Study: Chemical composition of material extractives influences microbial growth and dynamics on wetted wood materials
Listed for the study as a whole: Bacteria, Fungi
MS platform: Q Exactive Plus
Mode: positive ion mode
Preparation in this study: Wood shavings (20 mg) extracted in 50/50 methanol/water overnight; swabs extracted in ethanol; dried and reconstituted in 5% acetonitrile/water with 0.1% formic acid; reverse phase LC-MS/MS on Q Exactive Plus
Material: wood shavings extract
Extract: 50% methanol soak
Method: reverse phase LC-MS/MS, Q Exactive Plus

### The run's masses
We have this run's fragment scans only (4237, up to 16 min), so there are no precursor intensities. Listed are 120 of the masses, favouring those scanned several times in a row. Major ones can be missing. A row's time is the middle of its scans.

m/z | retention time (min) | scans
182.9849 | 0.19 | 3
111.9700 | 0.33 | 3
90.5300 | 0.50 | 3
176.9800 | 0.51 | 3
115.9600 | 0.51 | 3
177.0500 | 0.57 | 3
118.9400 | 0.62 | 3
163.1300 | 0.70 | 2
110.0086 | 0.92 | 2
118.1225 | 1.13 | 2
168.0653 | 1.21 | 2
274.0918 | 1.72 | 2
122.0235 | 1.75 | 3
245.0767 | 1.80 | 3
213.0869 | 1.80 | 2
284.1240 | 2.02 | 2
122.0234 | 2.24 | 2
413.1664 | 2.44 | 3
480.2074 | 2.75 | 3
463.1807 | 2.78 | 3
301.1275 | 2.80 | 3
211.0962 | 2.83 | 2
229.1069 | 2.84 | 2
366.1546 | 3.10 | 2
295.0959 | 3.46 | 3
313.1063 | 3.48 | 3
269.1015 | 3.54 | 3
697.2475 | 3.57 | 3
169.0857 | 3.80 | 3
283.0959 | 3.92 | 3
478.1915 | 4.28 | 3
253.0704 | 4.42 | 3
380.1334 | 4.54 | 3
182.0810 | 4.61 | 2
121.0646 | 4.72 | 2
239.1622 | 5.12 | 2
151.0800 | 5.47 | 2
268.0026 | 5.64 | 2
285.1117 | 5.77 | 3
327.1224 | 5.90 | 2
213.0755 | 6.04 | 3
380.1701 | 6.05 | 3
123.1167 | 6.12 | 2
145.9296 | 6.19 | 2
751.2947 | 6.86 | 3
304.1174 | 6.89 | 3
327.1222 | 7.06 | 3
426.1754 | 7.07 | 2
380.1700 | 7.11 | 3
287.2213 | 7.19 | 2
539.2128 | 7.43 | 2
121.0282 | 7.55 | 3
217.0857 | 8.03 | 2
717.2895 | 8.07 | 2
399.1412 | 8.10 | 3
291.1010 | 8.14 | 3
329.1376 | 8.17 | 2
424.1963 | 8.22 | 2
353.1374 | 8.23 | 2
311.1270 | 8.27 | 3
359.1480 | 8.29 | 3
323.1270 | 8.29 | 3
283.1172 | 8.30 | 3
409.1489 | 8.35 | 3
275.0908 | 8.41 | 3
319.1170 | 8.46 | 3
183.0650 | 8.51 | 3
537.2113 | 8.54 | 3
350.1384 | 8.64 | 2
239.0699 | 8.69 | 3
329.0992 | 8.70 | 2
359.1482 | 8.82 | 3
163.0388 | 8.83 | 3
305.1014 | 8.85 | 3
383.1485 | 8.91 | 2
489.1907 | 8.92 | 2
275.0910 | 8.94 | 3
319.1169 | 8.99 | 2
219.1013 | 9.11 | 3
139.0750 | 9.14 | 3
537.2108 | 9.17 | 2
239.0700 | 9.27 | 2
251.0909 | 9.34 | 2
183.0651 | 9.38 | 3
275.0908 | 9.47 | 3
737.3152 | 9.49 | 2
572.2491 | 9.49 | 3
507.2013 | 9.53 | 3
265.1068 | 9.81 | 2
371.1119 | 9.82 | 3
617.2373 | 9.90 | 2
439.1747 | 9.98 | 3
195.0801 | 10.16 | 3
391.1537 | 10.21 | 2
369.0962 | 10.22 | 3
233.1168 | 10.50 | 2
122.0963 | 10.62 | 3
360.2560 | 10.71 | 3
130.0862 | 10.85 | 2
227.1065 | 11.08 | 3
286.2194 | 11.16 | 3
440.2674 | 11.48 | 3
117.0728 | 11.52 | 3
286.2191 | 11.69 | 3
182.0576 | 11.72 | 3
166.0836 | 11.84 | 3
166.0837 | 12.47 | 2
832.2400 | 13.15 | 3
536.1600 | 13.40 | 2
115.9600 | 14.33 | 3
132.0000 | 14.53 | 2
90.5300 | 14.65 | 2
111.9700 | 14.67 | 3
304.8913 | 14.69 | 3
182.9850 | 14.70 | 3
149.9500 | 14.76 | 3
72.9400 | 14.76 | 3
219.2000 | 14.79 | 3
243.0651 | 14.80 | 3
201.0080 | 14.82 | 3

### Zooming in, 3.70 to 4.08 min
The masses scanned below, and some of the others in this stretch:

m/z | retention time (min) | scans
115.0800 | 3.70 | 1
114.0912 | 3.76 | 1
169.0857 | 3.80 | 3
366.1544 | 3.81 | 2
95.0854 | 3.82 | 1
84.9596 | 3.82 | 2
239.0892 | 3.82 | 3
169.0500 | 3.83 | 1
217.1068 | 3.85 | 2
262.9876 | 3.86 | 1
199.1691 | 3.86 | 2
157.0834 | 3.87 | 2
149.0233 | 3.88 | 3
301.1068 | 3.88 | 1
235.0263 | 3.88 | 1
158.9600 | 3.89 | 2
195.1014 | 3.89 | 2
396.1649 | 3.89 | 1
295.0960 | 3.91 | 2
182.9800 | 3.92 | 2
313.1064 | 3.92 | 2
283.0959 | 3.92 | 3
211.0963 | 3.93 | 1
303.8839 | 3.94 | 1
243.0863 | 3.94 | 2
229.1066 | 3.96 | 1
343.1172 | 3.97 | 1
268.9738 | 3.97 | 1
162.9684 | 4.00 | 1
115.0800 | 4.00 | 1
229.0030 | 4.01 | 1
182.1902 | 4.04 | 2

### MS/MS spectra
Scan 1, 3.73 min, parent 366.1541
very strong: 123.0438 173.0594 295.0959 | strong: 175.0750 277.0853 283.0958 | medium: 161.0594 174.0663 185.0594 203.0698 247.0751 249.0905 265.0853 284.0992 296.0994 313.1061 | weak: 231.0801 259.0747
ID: [M+NH4]+ of C18H20O7; a weak lead is 3,3'-bisdemethyltanegool, OCC1C(c2ccc(O)c(O)c2)OCC1C(O)c1ccc(O)c(O)c1 or something close to it. (p = 0.50).
Peak assignments: m/z 313.1061 C18H17O5+ (2 H2O + NH3 lost); m/z 295.0959 C18H15O4+; m/z 283.0958 C17H15O4+; m/z 277.0853 C18H13O3+; m/z 265.0853 C17H13O3+; m/z 249.0905 C17H13O2+; m/z 247.0751 C17H11O2+; m/z 231.0801 C17H11O+; m/z 203.0698 C12H11O3+ (C6H13NO4 lost); m/z 185.0594 C12H9O2+ (C6H15NO5 lost); m/z 175.0750 C11H11O2+ (C7H13NO5 lost); m/z 173.0594 C11H9O2+ (C7H15NO5 lost); m/z 161.0594 C10H9O2+; m/z 123.0438 C7H7O2+
Candidates for C18H20O7 [M+NH4]+, with the chance of each: 3,3'-bisdemethyltanegool, OCC1C(c2ccc(O)c(O)c2)OCC1C(O)c1ccc(O)c(O)c1, p=29%; none of these, p=71%

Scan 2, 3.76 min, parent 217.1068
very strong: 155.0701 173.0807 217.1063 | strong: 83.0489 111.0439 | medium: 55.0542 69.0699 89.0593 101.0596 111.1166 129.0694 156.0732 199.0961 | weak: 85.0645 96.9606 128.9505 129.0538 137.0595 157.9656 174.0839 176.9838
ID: The ion is C10H17O5+. (p = 0.99).
Peak assignments: m/z 217.1063 C10H17O5+ (precursor); m/z 199.0961 C10H15O4+ (H2O lost); m/z 173.0807 C8H13O4+ (C2H4O lost); m/z 155.0701 C8H11O3+ (C2H6O2 lost); m/z 137.0595 C8H9O2+; m/z 129.0538 C6H9O3+ (C4H8O2 lost); m/z 111.1166 C8H15+ (C2H2O5 lost); m/z 111.0439 C6H7O2+ (C4H10O3 lost); m/z 101.0596 C5H9O2+ (C5H8O3 lost); m/z 89.0593 C4H9O2+ (C6H8O3 lost); m/z 85.0645 C5H9O+ (C5H8O4 lost); m/z 83.0489 C5H7O+ (C5H10O4 lost); m/z 69.0699 C5H9+ (C5H8O5 lost); m/z 55.0542 C4H7+ (C6H10O5 lost)

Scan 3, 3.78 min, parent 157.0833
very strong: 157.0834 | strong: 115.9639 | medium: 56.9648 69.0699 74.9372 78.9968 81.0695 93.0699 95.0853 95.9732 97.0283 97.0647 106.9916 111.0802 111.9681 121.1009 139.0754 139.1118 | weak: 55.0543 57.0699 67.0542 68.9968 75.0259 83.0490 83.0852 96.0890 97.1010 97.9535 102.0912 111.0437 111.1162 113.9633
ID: The ion is C6H14NaO3+. Another ion of the same compound would help confirm this. Some main peaks are unassigned, so the spectrum may be mixed.

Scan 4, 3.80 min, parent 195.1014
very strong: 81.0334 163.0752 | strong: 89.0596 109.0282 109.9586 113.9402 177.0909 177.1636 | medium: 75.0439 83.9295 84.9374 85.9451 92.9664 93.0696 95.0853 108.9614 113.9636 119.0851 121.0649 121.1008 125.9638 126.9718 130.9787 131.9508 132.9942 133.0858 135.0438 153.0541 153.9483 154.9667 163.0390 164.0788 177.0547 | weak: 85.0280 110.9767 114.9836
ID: C11H15O3+; most likely C11H14O3 as [M+H]+. No structure assigned. (p = 0.91).
Peak assignments: m/z 177.0909 C11H13O2+ (H2O lost); m/z 163.0752 C10H11O2+ (CH4O lost); m/z 153.0541 C8H9O3+ (C3H6 lost); m/z 135.0438 C8H7O2+ (C3H8O lost); m/z 121.1008 C9H13+ (C2H2O3 lost); m/z 121.0649 C8H9O+ (C3H6O2 lost); m/z 119.0851 C9H11+ (C2H4O3 lost); m/z 109.0282 C6H5O2+ (C5H10O lost); m/z 95.0853 C7H11+ (C4H4O3 lost); m/z 93.0696 C7H9+ (C4H6O3 lost); m/z 85.0280 C4H5O2+ (C7H10O lost); m/z 81.0334 C5H5O+ (C6H10O2 lost); m/z 75.0439 C3H7O2+ (C8H8O lost)

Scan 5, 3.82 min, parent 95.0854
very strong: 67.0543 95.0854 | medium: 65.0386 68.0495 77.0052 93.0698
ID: The ion is C7H11+. (p = 0.90).
Peak assignments: m/z 95.0854 C7H11+ (precursor); m/z 67.0543 C5H7+ (C2H4 lost); m/z 65.0386 C5H5+ (C2H6 lost)

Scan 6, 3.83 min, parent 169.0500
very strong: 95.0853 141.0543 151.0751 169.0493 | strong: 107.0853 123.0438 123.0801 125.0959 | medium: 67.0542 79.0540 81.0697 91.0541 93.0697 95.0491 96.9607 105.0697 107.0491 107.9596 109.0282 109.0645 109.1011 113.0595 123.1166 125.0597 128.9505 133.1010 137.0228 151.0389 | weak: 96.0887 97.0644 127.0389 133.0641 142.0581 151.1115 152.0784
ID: The ion is C8H9O4+.

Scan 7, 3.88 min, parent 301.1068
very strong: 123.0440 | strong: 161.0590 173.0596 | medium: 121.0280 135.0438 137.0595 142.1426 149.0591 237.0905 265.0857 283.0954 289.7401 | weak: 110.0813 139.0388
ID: The ion is C17H17O5+. (p = 0.99).
Peak assignments: m/z 283.0954 C17H15O4+ (H2O lost); m/z 265.0857 C17H13O3+ (2 H2O lost); m/z 237.0905 C16H13O2+ (CH2O2 + H2O lost); m/z 173.0596 C11H9O2+ (C6H8O3 lost); m/z 161.0590 C10H9O2+ (C7H8O3 lost); m/z 149.0591 C9H9O2+ (C8H8O3 lost); m/z 139.0388 C7H7O3+ (C10H10O2 lost); m/z 137.0595 C8H9O2+ (C9H8O3 lost); m/z 135.0438 C8H7O2+ (C9H10O3 lost); m/z 123.0440 C7H7O2+ (C10H10O3 lost); m/z 121.0280 C7H5O2+ (C10H12O3 lost)

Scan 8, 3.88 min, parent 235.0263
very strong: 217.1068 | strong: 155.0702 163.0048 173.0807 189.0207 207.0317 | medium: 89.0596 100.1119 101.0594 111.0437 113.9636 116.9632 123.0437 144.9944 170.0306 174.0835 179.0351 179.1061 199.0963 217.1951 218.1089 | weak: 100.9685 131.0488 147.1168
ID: Precursor loses CO to 207.0317, CH2O2 to 189.0207, SO3 to 155.0702. By mass alone: 89.0596 C4H9O2+. Formula: undetermined. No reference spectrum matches.

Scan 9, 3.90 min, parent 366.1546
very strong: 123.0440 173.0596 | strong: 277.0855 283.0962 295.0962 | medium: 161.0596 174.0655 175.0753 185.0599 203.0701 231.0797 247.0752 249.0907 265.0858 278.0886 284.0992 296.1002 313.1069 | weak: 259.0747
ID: [M+NH4]+ of C18H20O7; a weak lead is 3,3'-bisdemethyltanegool, OCC1C(c2ccc(O)c(O)c2)OCC1C(O)c1ccc(O)c(O)c1 or something close to it. (p = 0.50).
Peak assignments: m/z 313.1069 C18H17O5+ (2 H2O + NH3 lost); m/z 295.0962 C18H15O4+; m/z 283.0962 C17H15O4+; m/z 277.0855 C18H13O3+; m/z 265.0858 C17H13O3+; m/z 249.0907 C17H13O2+; m/z 247.0752 C17H11O2+; m/z 231.0797 C17H11O+; m/z 203.0701 C12H11O3+ (C6H13NO4 lost); m/z 185.0599 C12H9O2+ (C6H15NO5 lost); m/z 175.0753 C11H11O2+ (C7H13NO5 lost); m/z 173.0596 C11H9O2+ (C7H15NO5 lost); m/z 161.0596 C10H9O2+; m/z 123.0440 C7H7O2+
Candidates for C18H20O7 [M+NH4]+, with the chance of each: 3,3'-bisdemethyltanegool, OCC1C(c2ccc(O)c(O)c2)OCC1C(O)c1ccc(O)c(O)c1, p=29%; none of these, p=71%

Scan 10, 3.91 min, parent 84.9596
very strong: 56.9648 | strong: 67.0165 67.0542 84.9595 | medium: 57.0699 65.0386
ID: Precursor loses CO to 56.9648. Formula: undetermined. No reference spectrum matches.

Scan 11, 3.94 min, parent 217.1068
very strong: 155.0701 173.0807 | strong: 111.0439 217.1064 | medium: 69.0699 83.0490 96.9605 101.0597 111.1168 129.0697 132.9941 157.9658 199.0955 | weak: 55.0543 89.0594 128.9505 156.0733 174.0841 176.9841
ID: The ion is C10H17O5+. (p = 0.99).
Peak assignments: m/z 217.1064 C10H17O5+ (precursor); m/z 199.0955 C10H15O4+ (H2O lost); m/z 173.0807 C8H13O4+ (C2H4O lost); m/z 155.0701 C8H11O3+ (C2H6O2 lost); m/z 111.1168 C8H15+ (C2H2O5 lost); m/z 111.0439 C6H7O2+ (C4H10O3 lost); m/z 101.0597 C5H9O2+ (C5H8O3 lost); m/z 89.0594 C4H9O2+ (C6H8O3 lost); m/z 83.0490 C5H7O+ (C5H10O4 lost); m/z 69.0699 C5H9+ (C5H8O5 lost); m/z 55.0543 C4H7+ (C6H10O5 lost)

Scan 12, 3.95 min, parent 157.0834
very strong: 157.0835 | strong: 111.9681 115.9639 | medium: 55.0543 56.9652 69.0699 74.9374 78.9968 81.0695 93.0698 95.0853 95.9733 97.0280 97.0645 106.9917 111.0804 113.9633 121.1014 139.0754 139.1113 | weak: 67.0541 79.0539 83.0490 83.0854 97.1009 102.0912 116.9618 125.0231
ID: Tentative composition C6H14NaO3+. This scan alone may not settle the call. Some main peaks are unassigned, so the spectrum may be mixed.

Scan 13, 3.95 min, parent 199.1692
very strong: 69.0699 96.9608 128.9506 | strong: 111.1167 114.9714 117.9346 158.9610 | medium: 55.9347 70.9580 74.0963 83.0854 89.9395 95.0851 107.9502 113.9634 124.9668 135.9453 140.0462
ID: Tentative composition C12H23O2+. Some main peaks are unassigned, so the spectrum may be mixed.

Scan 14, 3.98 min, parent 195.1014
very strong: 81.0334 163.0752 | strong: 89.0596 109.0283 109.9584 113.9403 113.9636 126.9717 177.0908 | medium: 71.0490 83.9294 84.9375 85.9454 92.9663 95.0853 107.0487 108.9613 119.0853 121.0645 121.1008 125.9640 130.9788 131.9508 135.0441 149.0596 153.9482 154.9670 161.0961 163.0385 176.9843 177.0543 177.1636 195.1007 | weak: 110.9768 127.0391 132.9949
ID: C11H15O3+; most likely C11H14O3 as [M+H]+. No structure assigned. (p = 0.91).
Peak assignments: m/z 195.1007 C11H15O3+ (precursor); m/z 177.0908 C11H13O2+ (H2O lost); m/z 163.0752 C10H11O2+ (CH4O lost); m/z 149.0596 C9H9O2+ (C2H6O lost); m/z 135.0441 C8H7O2+ (C3H8O lost); m/z 127.0391 C6H7O3+ (C5H8 lost); m/z 121.1008 C9H13+ (C2H2O3 lost); m/z 121.0645 C8H9O+ (C3H6O2 lost); m/z 119.0853 C9H11+ (C2H4O3 lost); m/z 109.0283 C6H5O2+ (C5H10O lost); m/z 107.0487 C7H7O+ (C4H8O2 lost); m/z 95.0853 C7H11+ (C4H4O3 lost); m/z 81.0334 C5H5O+ (C6H10O2 lost); m/z 71.0490 C4H7O+ (C7H8O2 lost)

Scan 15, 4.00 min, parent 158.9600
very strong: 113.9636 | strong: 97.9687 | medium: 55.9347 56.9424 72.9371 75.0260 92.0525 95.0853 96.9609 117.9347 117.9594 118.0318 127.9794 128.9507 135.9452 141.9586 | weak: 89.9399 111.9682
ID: Reads as inorganic or metal-containing ion. (p = 0.80)

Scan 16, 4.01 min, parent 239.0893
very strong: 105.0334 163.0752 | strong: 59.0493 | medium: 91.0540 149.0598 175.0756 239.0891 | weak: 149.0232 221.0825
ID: [M+Na]+ of C10H16O5; best candidate, uncertain: Lactone G (AA-DEG), O=C1CCCCC(=O)OCCOCCO1. Another ion of the same compound would help confirm this. (p = 0.58).
Peak assignments: m/z 239.0891 C10H16NaO5+ (precursor); m/z 163.0752 C10H11O2+; m/z 149.0598 C9H9O2+; m/z 105.0334 C7H5O+; m/z 91.0540 C7H7+; m/z 59.0493 C3H7O+ (C7H9NaO4 lost)

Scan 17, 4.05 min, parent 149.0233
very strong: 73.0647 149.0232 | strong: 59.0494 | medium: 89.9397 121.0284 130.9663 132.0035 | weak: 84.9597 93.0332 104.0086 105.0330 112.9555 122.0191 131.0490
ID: Tentative composition C8H5O3+. This scan alone may not settle the call.

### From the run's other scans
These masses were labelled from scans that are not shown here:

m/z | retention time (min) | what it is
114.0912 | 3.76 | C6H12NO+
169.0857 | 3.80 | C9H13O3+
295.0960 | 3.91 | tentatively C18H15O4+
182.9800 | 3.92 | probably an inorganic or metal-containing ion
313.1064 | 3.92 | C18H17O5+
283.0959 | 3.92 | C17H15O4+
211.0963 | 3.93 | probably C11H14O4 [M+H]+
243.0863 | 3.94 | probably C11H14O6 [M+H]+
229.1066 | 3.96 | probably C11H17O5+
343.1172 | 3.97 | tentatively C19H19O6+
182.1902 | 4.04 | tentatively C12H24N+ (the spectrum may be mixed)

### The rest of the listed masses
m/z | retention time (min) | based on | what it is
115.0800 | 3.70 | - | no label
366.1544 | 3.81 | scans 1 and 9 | tentatively 3,3'-bisdemethyltanegool or an isomer, C18H20O7 [M+NH4]+
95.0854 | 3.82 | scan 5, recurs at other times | C7H11+ (perhaps background, or a peak's tail)
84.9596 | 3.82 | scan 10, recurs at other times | no label (perhaps background, or a peak's tail)
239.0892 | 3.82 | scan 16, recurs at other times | tentatively Lactone G (AA-DEG), C10H16O5 [M+Na]+, usually a lab contaminant (perhaps background, or a peak's tail)
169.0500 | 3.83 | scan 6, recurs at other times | probably C8H9O4+ (perhaps background, or a peak's tail)
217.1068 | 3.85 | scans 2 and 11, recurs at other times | C10H17O5+ (perhaps background, or a peak's tail)
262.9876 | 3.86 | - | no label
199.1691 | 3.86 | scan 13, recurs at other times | tentatively C12H23O2+ (the spectrum may be mixed) (perhaps background, or a peak's tail)
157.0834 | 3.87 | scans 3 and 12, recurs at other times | probably C6H14NaO3+ (the spectrum may be mixed) (perhaps background, or a peak's tail)
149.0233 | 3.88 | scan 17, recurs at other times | tentatively C8H5O3+ (perhaps background, or a peak's tail)
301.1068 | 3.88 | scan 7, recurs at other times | C17H17O5+ (perhaps background, or a peak's tail)
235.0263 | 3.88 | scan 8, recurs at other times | no label (perhaps background, or a peak's tail)
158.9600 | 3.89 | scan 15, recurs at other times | probably an inorganic or metal-containing ion (perhaps background, or a peak's tail)
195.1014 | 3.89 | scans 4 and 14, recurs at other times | probably C11H14O3 [M+H]+ (perhaps background, or a peak's tail)
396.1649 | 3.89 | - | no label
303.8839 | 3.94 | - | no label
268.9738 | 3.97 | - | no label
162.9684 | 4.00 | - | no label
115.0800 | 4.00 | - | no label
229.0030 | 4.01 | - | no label